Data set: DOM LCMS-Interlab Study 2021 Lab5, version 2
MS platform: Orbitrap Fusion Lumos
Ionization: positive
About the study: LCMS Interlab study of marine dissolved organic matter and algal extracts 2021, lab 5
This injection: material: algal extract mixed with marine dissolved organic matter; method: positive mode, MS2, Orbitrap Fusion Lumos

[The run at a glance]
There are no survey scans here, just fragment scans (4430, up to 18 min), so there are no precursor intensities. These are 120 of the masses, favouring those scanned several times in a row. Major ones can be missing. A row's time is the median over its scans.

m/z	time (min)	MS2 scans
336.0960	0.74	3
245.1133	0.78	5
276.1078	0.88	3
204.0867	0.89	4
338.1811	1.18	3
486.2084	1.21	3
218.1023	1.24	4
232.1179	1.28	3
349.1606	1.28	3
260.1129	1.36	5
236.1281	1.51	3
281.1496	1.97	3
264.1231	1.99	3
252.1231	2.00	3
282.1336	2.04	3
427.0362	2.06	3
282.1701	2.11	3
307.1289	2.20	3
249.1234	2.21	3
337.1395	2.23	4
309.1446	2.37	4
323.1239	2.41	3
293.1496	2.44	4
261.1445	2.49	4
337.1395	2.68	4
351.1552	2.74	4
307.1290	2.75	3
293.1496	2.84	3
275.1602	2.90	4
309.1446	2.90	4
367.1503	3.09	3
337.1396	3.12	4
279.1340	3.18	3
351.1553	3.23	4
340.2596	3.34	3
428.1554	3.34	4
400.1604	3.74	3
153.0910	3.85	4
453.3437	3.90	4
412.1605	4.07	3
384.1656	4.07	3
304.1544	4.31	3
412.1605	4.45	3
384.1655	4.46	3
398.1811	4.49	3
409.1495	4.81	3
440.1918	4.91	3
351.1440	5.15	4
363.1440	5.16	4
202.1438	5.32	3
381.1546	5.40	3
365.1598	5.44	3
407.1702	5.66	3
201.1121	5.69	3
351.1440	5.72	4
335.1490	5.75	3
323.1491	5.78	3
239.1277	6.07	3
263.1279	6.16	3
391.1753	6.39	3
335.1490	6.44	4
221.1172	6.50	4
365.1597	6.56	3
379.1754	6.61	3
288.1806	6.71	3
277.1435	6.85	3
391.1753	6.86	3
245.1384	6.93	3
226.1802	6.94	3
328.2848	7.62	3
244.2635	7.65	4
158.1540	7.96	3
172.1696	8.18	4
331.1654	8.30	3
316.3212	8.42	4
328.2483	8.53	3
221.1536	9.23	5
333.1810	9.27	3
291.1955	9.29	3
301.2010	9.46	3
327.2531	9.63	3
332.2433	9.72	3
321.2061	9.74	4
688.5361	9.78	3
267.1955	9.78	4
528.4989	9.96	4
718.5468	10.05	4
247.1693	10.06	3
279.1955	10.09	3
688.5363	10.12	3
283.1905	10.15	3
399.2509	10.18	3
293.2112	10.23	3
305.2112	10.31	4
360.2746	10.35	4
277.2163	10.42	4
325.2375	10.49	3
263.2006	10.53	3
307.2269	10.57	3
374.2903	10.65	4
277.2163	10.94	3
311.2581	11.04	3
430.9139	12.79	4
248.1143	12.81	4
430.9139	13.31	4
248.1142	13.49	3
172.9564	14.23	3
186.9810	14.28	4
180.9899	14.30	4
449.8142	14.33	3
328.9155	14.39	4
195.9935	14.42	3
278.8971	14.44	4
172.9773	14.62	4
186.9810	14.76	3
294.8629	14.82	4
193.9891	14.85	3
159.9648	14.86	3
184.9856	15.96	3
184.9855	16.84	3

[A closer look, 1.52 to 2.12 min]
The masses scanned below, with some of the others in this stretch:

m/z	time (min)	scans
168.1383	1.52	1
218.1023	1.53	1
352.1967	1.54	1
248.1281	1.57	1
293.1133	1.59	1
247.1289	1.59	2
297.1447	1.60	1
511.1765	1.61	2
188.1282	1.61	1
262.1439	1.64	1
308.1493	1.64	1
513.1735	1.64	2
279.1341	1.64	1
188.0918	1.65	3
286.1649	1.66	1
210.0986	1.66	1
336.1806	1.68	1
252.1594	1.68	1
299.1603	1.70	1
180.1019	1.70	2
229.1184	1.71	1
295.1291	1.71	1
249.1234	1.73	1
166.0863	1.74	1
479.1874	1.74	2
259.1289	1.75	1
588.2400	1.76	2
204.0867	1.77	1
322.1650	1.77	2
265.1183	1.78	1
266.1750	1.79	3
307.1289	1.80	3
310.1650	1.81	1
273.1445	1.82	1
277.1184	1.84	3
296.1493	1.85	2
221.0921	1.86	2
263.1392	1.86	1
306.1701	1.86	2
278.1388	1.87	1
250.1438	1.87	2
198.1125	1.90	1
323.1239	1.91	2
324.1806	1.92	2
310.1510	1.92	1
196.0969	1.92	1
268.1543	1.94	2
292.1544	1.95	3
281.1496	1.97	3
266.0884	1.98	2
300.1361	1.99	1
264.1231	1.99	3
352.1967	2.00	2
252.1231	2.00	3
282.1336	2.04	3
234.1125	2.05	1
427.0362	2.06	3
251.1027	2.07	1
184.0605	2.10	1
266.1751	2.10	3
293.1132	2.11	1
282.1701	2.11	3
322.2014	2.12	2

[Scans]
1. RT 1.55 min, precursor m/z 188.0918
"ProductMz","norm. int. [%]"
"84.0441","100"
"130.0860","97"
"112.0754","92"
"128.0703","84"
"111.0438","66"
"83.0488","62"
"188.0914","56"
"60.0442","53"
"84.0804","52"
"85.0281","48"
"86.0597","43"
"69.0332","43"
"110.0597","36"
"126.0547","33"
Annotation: The ion is C8H14NO4+. Confidence 1.00.
Fragment ions:
- 60.0442 = C2H6NO+
- 69.0332 = C4H5O+
- 83.0488 = C5H7O+
- 84.0441 = C4H6NO+
- 84.0804 = C5H10N+
- 85.0281 = C4H5O2+
- 86.0597 = C4H8NO+
- 110.0597 = C6H8NO+ (loss of C2H6O3)
- 111.0438 = C6H7O2+ (loss of C2H7NO2)
- 112.0754 = C6H10NO+ (loss of C2H4O3)
- 126.0547 = C6H8NO2+ (loss of C2H6O2)
- 128.0703 = C6H10NO2+ (loss of C2H4O2)
- 130.0860 = C6H12NO2+ (loss of C2H2O2)
- 188.0914 = precursor

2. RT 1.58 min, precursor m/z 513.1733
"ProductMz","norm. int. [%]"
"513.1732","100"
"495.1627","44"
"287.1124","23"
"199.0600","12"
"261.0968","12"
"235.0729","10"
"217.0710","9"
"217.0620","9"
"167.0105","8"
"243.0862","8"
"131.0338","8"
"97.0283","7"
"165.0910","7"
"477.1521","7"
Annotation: Precursor ion composition C20H34O13P+; no structure assigned.
Fragment ions:
- 97.0283 = C5H5O2+
- 131.0338 = C5H7O4+
- 165.0910 = C10H13O2+
- 167.0105 = C4H8O5P+
- 199.0600 = C9H11O5+
- 217.0620 = C9H14O4P+
- 217.0710 = C9H13O6+
- 235.0729 = C9H16O5P+
- 243.0862 = C11H15O6+
- 261.0968 = C11H17O7+
- 287.1124 = C13H19O7+
- 477.1521 = C20H30O11P+ (loss of 2 H2O)
- 495.1627 = C20H32O12P+ (loss of H2O)
- 513.1732 = precursor

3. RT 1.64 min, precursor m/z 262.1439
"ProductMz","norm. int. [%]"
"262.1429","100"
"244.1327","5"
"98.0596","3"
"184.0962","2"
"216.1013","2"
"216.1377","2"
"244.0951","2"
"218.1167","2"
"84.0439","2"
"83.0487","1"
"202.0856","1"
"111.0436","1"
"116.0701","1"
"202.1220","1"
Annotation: The ion is C15H20NO3+. Confidence 0.99.
Fragment ions:
- 83.0487 = C5H7O+
- 84.0439 = C4H6NO+
- 98.0596 = C5H8NO+
- 111.0436 = C6H7O2+
- 116.0701 = C5H10NO2+
- 184.0962 = C9H14NO3+ (loss of C6H6)
- 202.0856 = C12H12NO2+ (loss of C3H8O)
- 202.1220 = C13H16NO+ (loss of C2H4O2)
- 216.1013 = C13H14NO2+ (loss of C2H6O)
- 216.1377 = C14H18NO+ (loss of CH2O2)
- 218.1167 = C13H16NO2+ (loss of C2H4O)
- 244.1327 = C15H18NO2+ (loss of H2O)
- 262.1429 = precursor

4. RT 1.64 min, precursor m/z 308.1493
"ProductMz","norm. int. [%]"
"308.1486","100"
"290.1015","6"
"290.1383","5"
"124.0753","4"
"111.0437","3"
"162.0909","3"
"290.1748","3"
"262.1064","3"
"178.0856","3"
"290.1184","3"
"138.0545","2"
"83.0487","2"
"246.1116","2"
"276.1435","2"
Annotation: The ion is C16H22NO5+. Confidence 0.98.
Fragment ions:
- 83.0487 = C5H7O+
- 111.0437 = C6H7O2+
- 124.0753 = C7H10NO+
- 138.0545 = C7H8NO2+
- 162.0909 = C10H12NO+
- 178.0856 = C10H12NO2+
- 246.1116 = C14H16NO3+ (loss of C2H6O2)
- 262.1064 = C14H16NO4+ (loss of C2H6O)
- 290.1383 = C16H20NO4+ (loss of H2O)
- 308.1486 = precursor

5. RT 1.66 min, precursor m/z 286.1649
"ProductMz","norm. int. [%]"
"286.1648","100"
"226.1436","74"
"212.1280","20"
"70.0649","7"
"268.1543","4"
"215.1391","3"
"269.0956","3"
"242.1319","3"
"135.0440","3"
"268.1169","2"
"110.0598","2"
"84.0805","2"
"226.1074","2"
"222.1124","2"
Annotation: The ion is C14H24NO5+. Confidence 0.99.
Fragment ions:
- 70.0649 = C4H8N+
- 212.1280 = C11H18NO3+ (loss of C3H6O2)
- 226.1436 = C12H20NO3+ (loss of C2H4O2)
- 268.1543 = C14H22NO4+ (loss of H2O)
- 286.1648 = precursor

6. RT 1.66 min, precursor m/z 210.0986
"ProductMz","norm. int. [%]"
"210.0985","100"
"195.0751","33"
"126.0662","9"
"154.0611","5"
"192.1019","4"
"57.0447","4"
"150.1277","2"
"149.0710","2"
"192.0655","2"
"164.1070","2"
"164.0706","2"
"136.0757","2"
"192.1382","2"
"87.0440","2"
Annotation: Ion C8H12N5O2+, likely [M+H]+ of C8H11N5O2; structure open. Confidence 0.92.
Fragment ions:
- 57.0447 = C2H5N2+
- 87.0440 = C4H7O2+
- 126.0662 = C5H8N3O+ (loss of C3H4N2O)
- 154.0611 = C6H8N3O2+ (loss of C2H4N2)
- 195.0751 = C7H9N5O2+•
- 210.0985 = precursor
Structure candidates for C8H11N5O2 [M+H]+, most likely first:
- 8-hydroxy-6-imino-1,3,9-trimethylpurin-2-one, Cn1c(=N)c2nc(O)n(C)c2n(C)c1=O: 0.08
- 2-amino-6-methoxy-7,9-dimethylpurin-8-one, COc1nc(N)nc2c1n(C)c(=O)n2C: 0.06
- 8-Aminocaffeine, Cn1c(=O)c2c(nc(N)n2C)n(C)c1=O: 0.04
- Cn1c(=O)c2c(nc(O)n2C)n(C)c1=N (in silico): 0.03
- something else: 0.79

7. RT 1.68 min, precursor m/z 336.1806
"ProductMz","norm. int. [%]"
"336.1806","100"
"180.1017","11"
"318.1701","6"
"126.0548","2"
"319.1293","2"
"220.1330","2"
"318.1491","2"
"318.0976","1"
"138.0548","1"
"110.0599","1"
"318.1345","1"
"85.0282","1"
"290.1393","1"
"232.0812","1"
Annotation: Tentative composition C18H26NO5+. Confidence 0.90.
Fragment ions:
- 85.0282 = C4H5O2+
- 110.0599 = C6H8NO+
- 126.0548 = C6H8NO2+
- 138.0548 = C7H8NO2+
- 180.1017 = C10H14NO2+
- 220.1330 = C13H18NO2+
- 318.1701 = C18H24NO4+ (loss of H2O)
- 336.1806 = precursor

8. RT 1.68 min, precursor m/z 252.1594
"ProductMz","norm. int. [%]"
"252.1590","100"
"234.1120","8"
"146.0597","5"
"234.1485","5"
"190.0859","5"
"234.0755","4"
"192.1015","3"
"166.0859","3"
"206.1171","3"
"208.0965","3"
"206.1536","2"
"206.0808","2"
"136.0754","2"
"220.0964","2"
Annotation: Tentative composition C14H22NO3+. Confidence 0.82.
Fragment ions:
- 136.0754 = C8H10NO+
- 166.0859 = C9H12NO2+ (loss of C5H10O)
- 190.0859 = C11H12NO2+
- 192.1015 = C11H14NO2+ (loss of C3H8O)
- 206.1171 = C12H16NO2+ (loss of C2H6O)
- 206.1536 = C13H20NO+ (loss of CH2O2)
- 208.0965 = C11H14NO3+ (loss of C3H8)
- 234.1485 = C14H20NO2+ (loss of H2O)
- 252.1590 = precursor

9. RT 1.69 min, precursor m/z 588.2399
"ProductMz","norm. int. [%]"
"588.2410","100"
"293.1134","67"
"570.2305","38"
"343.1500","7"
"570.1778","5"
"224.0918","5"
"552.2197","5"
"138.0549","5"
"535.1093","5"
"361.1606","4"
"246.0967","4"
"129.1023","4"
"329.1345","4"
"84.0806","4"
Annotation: Low-mass fragments fit 138.0549 C7H8NO2+, 129.1023 C6H13N2O+, 84.0806 C5H10N+.

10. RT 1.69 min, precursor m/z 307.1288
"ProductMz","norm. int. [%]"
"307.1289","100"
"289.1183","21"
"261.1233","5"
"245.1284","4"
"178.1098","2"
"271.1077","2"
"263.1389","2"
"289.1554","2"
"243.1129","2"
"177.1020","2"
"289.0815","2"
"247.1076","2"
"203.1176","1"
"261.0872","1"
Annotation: The ion is C15H19N2O5+. Confidence 0.99.
Fragment ions:
- 177.1020 = C10H13N2O+
- 178.1098 = C10H14N2O+•
- 203.1176 = C12H15N2O+
- 243.1129 = C14H15N2O2+ (loss of CH2O2 + H2O)
- 245.1284 = C14H17N2O2+ (loss of CH2O3)
- 247.1076 = C13H15N2O3+ (loss of C2H4O2)
- 261.0872 = C13H13N2O4+ (loss of C2H6O)
- 261.1233 = C14H17N2O3+ (loss of CH2O2)
- 263.1389 = C14H19N2O3+ (loss of CO2)
- 271.1077 = C15H15N2O3+ (loss of 2 H2O)
- 289.1183 = C15H17N2O4+ (loss of H2O)
- 307.1289 = precursor

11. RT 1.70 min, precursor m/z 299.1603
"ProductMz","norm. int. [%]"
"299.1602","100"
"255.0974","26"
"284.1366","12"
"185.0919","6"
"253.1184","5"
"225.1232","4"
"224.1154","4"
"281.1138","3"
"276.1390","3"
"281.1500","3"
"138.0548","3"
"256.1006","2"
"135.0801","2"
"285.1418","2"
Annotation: Ion C14H23N2O5+, likely [M+H]+ of C14H22N2O5; structure open. Confidence 0.95.
Fragment ions:
- 135.0801 = C9H11O+
- 138.0548 = C7H8NO2+
- 185.0919 = C8H13N2O3+
- 224.1154 = C11H16N2O3+•
- 225.1232 = C11H17N2O3+ (loss of C3H6O2)
- 253.1184 = C12H17N2O4+ (loss of C2H6O)
- 255.0974 = C11H15N2O5+ (loss of C3H8)
- 284.1366 = C13H20N2O5+•
- 299.1602 = precursor

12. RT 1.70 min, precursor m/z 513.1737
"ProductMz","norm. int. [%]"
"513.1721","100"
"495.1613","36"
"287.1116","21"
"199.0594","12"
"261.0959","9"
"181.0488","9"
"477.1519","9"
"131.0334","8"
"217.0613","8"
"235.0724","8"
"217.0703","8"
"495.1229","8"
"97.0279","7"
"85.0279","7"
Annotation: Tentative formulas, best first: C20H34O13P+ 0.72; C25H30NaO10+ 0.24. Assuming C20H34O13P+: assigned product ions: 495.1613 C20H32O12P+, 477.1519 C20H30O11P+, 287.1116 C13H19O7+, 261.0959 C11H17O7+, 235.0724 C9H16O5P+, 217.0703 C9H13O6+, 217.0613 C9H14O4P+, 199.0594 C9H11O5+, 181.0488 C9H9O4+, 131.0334 C5H7O4+, 97.0279 C5H5O2+, 85.0279 C4H5O2+. Neutral losses: H2O to 495.1613, 2 H2O to 477.1519.

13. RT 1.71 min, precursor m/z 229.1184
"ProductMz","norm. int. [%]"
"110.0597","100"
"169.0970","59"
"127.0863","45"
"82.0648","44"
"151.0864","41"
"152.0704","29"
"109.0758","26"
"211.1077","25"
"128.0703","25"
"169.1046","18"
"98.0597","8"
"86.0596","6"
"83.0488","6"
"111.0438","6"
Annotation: The ion is C10H17N2O4+. Confidence 1.00.
Fragment ions:
- 82.0648 = C5H8N+
- 83.0488 = C5H7O+
- 86.0596 = C4H8NO+
- 98.0597 = C5H8NO+
- 109.0758 = C6H9N2+
- 110.0597 = C6H8NO+
- 111.0438 = C6H7O2+
- 127.0863 = C6H11N2O+
- 128.0703 = C6H10NO2+
- 151.0864 = C8H11N2O+ (loss of C2H6O3)
- 152.0704 = C8H10NO2+ (loss of C2H7NO2)
- 169.0970 = C8H13N2O2+ (loss of C2H4O2)
- 211.1077 = C10H15N2O3+ (loss of H2O)
Structure candidates for C10H18N2O5 [M+H-H2O]+, most likely first:
- CC(=O)NC1C(O)OC(C)C(O)C1NC(C)=O: 0.05
- 2,4-diacetamido-2,4,6-trideoxy-altrose, CC(=O)NC1C(C)OC(O)C(NC(C)=O)C1O: 0.05
- something else: 0.90

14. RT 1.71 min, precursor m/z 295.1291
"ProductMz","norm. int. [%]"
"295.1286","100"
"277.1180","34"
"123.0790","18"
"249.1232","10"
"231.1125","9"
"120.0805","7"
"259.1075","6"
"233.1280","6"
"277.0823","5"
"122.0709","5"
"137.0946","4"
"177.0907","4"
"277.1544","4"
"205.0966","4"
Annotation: The ion is C14H19N2O5+. Confidence 0.99.
Fragment ions:
- 120.0805 = C8H10N+
- 177.0907 = C11H13O2+
- 205.0966 = C11H13N2O2+ (loss of C3H6O3)
- 231.1125 = C13H15N2O2+ (loss of CH2O2 + H2O)
- 233.1280 = C13H17N2O2+ (loss of CH2O3)
- 249.1232 = C13H17N2O3+ (loss of CH2O2)
- 259.1075 = C14H15N2O3+ (loss of 2 H2O)
- 277.1180 = C14H17N2O4+ (loss of H2O)
- 295.1286 = precursor

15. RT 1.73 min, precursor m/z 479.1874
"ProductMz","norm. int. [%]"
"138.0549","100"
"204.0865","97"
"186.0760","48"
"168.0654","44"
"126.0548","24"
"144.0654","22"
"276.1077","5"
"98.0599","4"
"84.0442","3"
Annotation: [M+H-H2O]+ of C19H32N2O13; probably (NAG)(NAM)-None, CC(=O)NC1C(OC2C(CO)OC(O)C(NC(C)=O)C2OC(C)C(=O)O)OC(CO)C(O)C1O or a near isomer. Confidence 0.82.
Fragment ions:
- 126.0548 = C6H8NO2+
- 138.0549 = C7H8NO2+
- 144.0654 = C6H10NO3+
- 168.0654 = C8H10NO3+
- 186.0760 = C8H12NO4+
- 204.0865 = C8H14NO5+
- 276.1077 = C11H18NO7+
Structure candidates, most likely first:
- (NAG)(NAM)-None, CC(=O)NC1C(OC2C(CO)OC(O)C(NC(C)=O)C2OC(C)C(=O)O)OC(CO)C(O)C1O as [M+H-H2O]+: 0.48
- (NAG)(anNAM)-None, CC(=O)NC1C(OC2C3COC(O3)C(NC(C)=O)C2OC(C)C(=O)O)OC(CO)C(O)C1O as [M+H]+: 0.07
- beta-MurNAc-(1->4)-GlcpNAc, CC(=O)NC1C(O)OC(CO)C(OC2OC(CO)C(O)C(OC(C)C(=O)O)C2NC(C)=O)C1O as [M+H-H2O]+: 0.07
- CC(=O)NC1C(OC(=O)C(C)OC2C(O)C(CO)OC(O)C2NC(C)=O)OC(CO)C(O)C1O as [M+H-H2O]+: 0.03
- something else: 0.35

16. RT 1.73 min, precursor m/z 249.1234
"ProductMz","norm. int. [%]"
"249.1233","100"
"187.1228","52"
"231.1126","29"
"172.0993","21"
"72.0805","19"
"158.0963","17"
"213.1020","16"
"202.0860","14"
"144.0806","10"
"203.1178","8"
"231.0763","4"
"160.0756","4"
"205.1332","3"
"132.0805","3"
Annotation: The ion is C13H17N2O3+. Confidence 1.00.
Fragment ions:
- 72.0805 = C4H10N+
- 132.0805 = C9H10N+
- 144.0806 = C10H10N+
- 158.0963 = C11H12N+ (loss of C2H5NO3)
- 160.0756 = C10H10NO+ (loss of C3H7NO2)
- 172.0993 = C11H12N2+•
- 187.1228 = C12H15N2+ (loss of CH2O3)
- 202.0860 = C12H12NO2+ (loss of CH5NO)
- 203.1178 = C12H15N2O+ (loss of CH2O2)
- 205.1332 = C12H17N2O+ (loss of CO2)
- 213.1020 = C13H13N2O+ (loss of 2 H2O)
- 231.1126 = C13H15N2O2+ (loss of H2O)
- 249.1233 = precursor

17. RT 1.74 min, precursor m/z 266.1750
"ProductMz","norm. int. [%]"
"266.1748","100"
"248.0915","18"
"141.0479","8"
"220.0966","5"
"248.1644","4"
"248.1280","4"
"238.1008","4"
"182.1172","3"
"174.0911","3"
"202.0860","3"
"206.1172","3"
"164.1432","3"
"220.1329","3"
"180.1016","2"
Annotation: Tentative composition C15H24NO3+. A better scan would help confirm this.

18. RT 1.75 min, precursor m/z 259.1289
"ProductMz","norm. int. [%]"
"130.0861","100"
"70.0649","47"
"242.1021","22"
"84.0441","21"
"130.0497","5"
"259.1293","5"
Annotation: Ion C11H19N2O5+, likely [M+H]+ of C11H18N2O5; structure open. Confidence 1.00.
Fragment ions:
- 70.0649 = C4H8N+
- 84.0441 = C4H6NO+
- 130.0497 = C5H8NO3+
- 130.0861 = C6H12NO2+
- 242.1021 = C11H16NO5+ (loss of NH3)
- 259.1293 = precursor
Structure candidates for C11H18N2O5 [M+H]+, most likely first:
- COC(=O)C1CCCN1C(=O)CCC(N)C(=O)O (in silico): 0.14
- something else: 0.86

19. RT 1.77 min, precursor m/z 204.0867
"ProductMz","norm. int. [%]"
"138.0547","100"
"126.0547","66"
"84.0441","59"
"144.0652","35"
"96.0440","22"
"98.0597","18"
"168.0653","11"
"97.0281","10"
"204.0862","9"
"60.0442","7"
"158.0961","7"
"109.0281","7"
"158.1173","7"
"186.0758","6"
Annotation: The ion is C8H14NO5+. May be an in-source fragment. Confidence 1.00.
Fragment ions:
- 60.0442 = C2H6NO+
- 84.0441 = C4H6NO+
- 96.0440 = C5H6NO+
- 97.0281 = C5H5O2+
- 98.0597 = C5H8NO+
- 109.0281 = C6H5O2+
- 126.0547 = C6H8NO2+ (loss of C2H6O3)
- 138.0547 = C7H8NO2+
- 144.0652 = C6H10NO3+ (loss of C2H4O2)
- 168.0653 = C8H10NO3+ (loss of 2 H2O)
- 186.0758 = C8H12NO4+ (loss of H2O)
- 204.0862 = precursor

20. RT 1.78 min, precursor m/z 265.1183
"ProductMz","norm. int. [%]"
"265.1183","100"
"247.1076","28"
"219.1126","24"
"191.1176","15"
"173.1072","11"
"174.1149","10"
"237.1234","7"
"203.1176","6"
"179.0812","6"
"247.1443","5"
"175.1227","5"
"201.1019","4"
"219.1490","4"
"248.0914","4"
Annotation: The ion is C13H17N2O4+. Confidence 1.00.
Fragment ions:
- 173.1072 = C11H13N2+ (loss of C2H4O4)
- 174.1149 = C11H14N2+•
- 175.1227 = C11H15N2+ (loss of C2H2O4)
- 179.0812 = C9H11N2O2+ (loss of C4H6O2)
- 191.1176 = C11H15N2O+ (loss of C2H2O3)
- 201.1019 = C12H13N2O+ (loss of CH2O2 + H2O)
- 203.1176 = C12H15N2O+ (loss of CH2O3)
- 219.1126 = C12H15N2O2+ (loss of CH2O2)
- 237.1234 = C12H17N2O3+ (loss of CO)
- 247.1076 = C13H15N2O3+ (loss of H2O)
- 248.0914 = C13H14NO4+ (loss of NH3)
- 265.1183 = precursor

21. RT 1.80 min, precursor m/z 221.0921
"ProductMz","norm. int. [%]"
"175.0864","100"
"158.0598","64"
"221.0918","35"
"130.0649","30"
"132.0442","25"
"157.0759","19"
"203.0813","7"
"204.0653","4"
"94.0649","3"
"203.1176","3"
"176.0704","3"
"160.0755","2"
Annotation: [M+H]+ of C11H12N2O3; best candidate, uncertain: Oxindolylalanine, NC(CC1C(=O)Nc2ccccc21)C(=O)O. Confidence 0.64.
Fragment ions:
- 130.0649 = C9H8N+ (loss of C2H5NO3)
- 132.0442 = C8H6NO+ (loss of C3H7NO2)
- 157.0759 = C10H9N2+ (loss of CH2O2 + H2O)
- 158.0598 = C10H8NO+ (loss of CH5NO2)
- 175.0864 = C10H11N2O+ (loss of CH2O2)
- 203.0813 = C11H11N2O2+ (loss of H2O)
- 221.0918 = precursor
Structure candidates for C11H12N2O3 [M+H]+, most likely first:
- Oxindolylalanine, NC(CC1C(=O)Nc2ccccc21)C(=O)O: 0.64
- O=C(O)C1CC2c3ccccc3NOC2N1: 0.04
- 2-(3-amino-2-oxo-3,4-dihydro-1H-quinolin-4-yl)acetic acid, NC1C(=O)Nc2ccccc2C1CC(=O)O: 0.04
- O=C(O)C1CC2(O)c3ccccc3NC2N1: 0.03
- something else: 0.25

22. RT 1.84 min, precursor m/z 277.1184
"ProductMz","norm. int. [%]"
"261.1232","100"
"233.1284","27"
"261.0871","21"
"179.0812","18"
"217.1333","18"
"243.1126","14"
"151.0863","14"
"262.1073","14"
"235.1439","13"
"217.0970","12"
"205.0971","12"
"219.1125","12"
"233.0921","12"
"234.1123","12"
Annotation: Tentative composition C14H17N2O4+. Confidence 0.65.
Fragment ions:
- 151.0863 = C8H11N2O+
- 179.0812 = C9H11N2O2+ (loss of C5H6O2)
- 205.0971 = C11H13N2O2+ (loss of C3H4O2)
- 217.0970 = C12H13N2O2+ (loss of C2H4O2)
- 219.1125 = C12H15N2O2+ (loss of C2H2O2)
- 233.0921 = C12H13N2O3+ (loss of C2H4O)
- 233.1284 = C13H17N2O2+ (loss of CO2)
- 234.1123 = C13H16NO3+ (loss of HNCO)
- 261.0871 = C13H13N2O4+ (loss of CH4)

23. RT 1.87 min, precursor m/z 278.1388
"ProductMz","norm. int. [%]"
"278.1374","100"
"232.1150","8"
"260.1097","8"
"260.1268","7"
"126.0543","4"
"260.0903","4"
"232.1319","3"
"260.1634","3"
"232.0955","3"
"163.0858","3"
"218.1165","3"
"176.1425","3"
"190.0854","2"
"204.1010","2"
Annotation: The ion is C15H20NO4+. Confidence 0.99.
Fragment ions:
- 126.0543 = C6H8NO2+
- 176.1425 = C12H18N+
- 190.0854 = C11H12NO2+ (loss of C4H8O2)
- 204.1010 = C12H14NO2+ (loss of C3H6O2)
- 218.1165 = C13H16NO2+ (loss of C2H4O2)
- 232.0955 = C13H14NO3+ (loss of C2H6O)
- 232.1319 = C14H18NO2+ (loss of CH2O2)
- 260.1268 = C15H18NO3+ (loss of H2O)
- 278.1374 = precursor

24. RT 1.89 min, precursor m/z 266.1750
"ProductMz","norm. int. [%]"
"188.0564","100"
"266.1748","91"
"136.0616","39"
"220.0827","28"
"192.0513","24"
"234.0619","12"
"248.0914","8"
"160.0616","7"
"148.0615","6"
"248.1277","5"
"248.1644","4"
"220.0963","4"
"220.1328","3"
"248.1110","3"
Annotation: The ion is C15H24NO3+. A better scan would help confirm this.

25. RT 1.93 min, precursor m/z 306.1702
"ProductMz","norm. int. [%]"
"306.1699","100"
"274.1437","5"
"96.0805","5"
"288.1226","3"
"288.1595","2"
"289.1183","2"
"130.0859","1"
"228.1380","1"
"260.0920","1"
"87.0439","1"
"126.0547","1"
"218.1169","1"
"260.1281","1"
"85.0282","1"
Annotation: Tentative composition C17H24NO4+. Confidence 0.89.
Fragment ions:
- 85.0282 = C4H5O2+
- 87.0439 = C4H7O2+
- 96.0805 = C6H10N+
- 126.0547 = C6H8NO2+
- 130.0859 = C6H12NO2+
- 218.1169 = C13H16NO2+ (loss of C4H8O2)
- 228.1380 = C15H18NO+ (loss of C2H6O3)
- 260.1281 = C15H18NO3+ (loss of C2H6O)
- 274.1437 = C16H20NO3+ (loss of CH4O)
- 288.1595 = C17H22NO3+ (loss of H2O)
- 306.1699 = precursor

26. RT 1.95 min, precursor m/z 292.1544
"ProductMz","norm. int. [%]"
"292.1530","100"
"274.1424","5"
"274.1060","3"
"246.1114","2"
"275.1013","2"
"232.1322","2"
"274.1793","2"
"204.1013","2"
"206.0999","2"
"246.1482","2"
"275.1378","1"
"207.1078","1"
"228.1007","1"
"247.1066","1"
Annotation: Ion C16H22NO4+, likely [M+H]+ of C16H21NO4; structure open. Confidence 0.79.
Fragment ions:
- 204.1013 = C12H14NO2+ (loss of C4H8O2)
- 228.1007 = C14H14NO2+
- 232.1322 = C14H18NO2+ (loss of C2H4O2)
- 246.1114 = C14H16NO3+ (loss of C2H6O)
- 246.1482 = C15H20NO2+ (loss of CH2O2)
- 274.1424 = C16H20NO3+ (loss of H2O)
- 292.1530 = precursor
Structure candidates for C16H21NO4 [M+H]+, most likely first:
- 4-cyano-4-(3,4-dimethoxyphenyl)-5-methylhexanoic acid, COc1ccc(C(C#N)(CCC(=O)O)C(C)C)cc1OC: 0.10
- something else: 0.90

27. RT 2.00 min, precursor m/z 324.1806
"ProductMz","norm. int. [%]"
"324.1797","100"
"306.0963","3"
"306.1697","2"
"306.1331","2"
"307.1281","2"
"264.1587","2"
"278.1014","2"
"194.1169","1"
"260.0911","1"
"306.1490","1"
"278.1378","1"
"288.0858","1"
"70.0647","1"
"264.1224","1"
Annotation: Tentative composition C17H26NO5+. A better scan would help confirm this.

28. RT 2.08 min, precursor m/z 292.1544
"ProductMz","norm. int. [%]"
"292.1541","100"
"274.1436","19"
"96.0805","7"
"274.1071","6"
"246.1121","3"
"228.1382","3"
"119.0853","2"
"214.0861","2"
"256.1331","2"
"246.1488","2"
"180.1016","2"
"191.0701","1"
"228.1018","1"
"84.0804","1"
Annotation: Ion C16H22NO4+, likely [M+H]+ of C16H21NO4; structure open. Confidence 0.89.
Fragment ions:
- 84.0804 = C5H10N+
- 96.0805 = C6H10N+
- 119.0853 = C9H11+
- 180.1016 = C10H14NO2+
- 191.0701 = C11H11O3+
- 214.0861 = C13H12NO2+
- 228.1018 = C14H14NO2+
- 228.1382 = C15H18NO+ (loss of CH2O2 + H2O)
- 246.1121 = C14H16NO3+ (loss of C2H6O)
- 246.1488 = C15H20NO2+ (loss of CH2O2)
- 256.1331 = C16H18NO2+ (loss of 2 H2O)
- 274.1436 = C16H20NO3+ (loss of H2O)
- 292.1541 = precursor

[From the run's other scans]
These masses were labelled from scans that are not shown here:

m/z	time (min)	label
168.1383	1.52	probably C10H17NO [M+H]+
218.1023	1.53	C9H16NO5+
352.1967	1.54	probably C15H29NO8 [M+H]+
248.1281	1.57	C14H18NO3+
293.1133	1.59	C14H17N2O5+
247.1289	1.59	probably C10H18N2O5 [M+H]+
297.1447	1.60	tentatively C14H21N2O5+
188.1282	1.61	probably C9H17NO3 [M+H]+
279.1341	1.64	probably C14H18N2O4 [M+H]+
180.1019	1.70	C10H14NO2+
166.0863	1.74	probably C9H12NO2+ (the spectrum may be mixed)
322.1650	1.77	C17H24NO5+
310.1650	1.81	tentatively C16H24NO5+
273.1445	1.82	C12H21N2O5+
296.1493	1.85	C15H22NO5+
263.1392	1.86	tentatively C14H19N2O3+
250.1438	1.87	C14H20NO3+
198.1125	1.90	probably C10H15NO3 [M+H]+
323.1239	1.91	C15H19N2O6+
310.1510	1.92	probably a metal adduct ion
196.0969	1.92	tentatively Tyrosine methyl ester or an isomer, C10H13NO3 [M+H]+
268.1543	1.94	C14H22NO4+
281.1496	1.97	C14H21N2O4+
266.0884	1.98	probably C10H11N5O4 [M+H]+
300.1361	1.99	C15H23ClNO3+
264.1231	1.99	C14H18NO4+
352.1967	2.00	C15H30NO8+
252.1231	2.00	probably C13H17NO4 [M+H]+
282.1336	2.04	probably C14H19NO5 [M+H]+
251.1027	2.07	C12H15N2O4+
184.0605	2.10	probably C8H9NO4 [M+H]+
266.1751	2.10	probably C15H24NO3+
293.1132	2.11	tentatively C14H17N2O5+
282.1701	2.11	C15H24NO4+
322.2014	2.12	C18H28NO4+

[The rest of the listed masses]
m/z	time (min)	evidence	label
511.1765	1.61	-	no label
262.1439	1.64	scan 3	C15H20NO3+
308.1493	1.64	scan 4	C16H22NO5+
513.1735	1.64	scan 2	C20H34O13P+
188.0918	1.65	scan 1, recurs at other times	C8H14NO4+ (perhaps background, or a peak's tail)
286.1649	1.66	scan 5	C14H24NO5+
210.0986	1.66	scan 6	probably C8H11N5O2 [M+H]+
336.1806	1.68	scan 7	tentatively C18H26NO5+
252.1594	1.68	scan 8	tentatively C14H22NO3+
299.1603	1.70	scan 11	probably C14H22N2O5 [M+H]+
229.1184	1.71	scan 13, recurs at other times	C10H17N2O4+ (perhaps background, or a peak's tail)
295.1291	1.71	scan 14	C14H19N2O5+
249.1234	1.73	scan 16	C13H17N2O3+
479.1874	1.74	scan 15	likely (NAG)(NAM)-None or an isomer, C19H32N2O13 [M+H-H2O]+
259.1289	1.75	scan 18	probably C11H18N2O5 [M+H]+
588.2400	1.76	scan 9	no label
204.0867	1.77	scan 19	C8H14NO5+
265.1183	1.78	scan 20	C13H17N2O4+
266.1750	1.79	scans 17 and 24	tentatively C15H24NO3+
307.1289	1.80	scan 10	C15H19N2O5+
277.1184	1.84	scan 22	tentatively C14H17N2O4+
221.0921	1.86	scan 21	tentatively Oxindolylalanine, C11H12N2O3 [M+H]+
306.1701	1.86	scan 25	tentatively C17H24NO4+
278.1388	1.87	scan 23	C15H20NO4+
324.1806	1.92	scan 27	tentatively C17H26NO5+
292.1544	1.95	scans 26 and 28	probably C16H21NO4 [M+H]+
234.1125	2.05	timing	probably [M+H-H2O]+ of the molecule that gives 252.1231 (C13H17NO4)
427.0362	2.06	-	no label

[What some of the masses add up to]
- At 2.00 min, 2 masses probably come from one molecule, C13H17NO4: 252.1231 [M+H]+ and 234.1125 [M+H-H2O]+.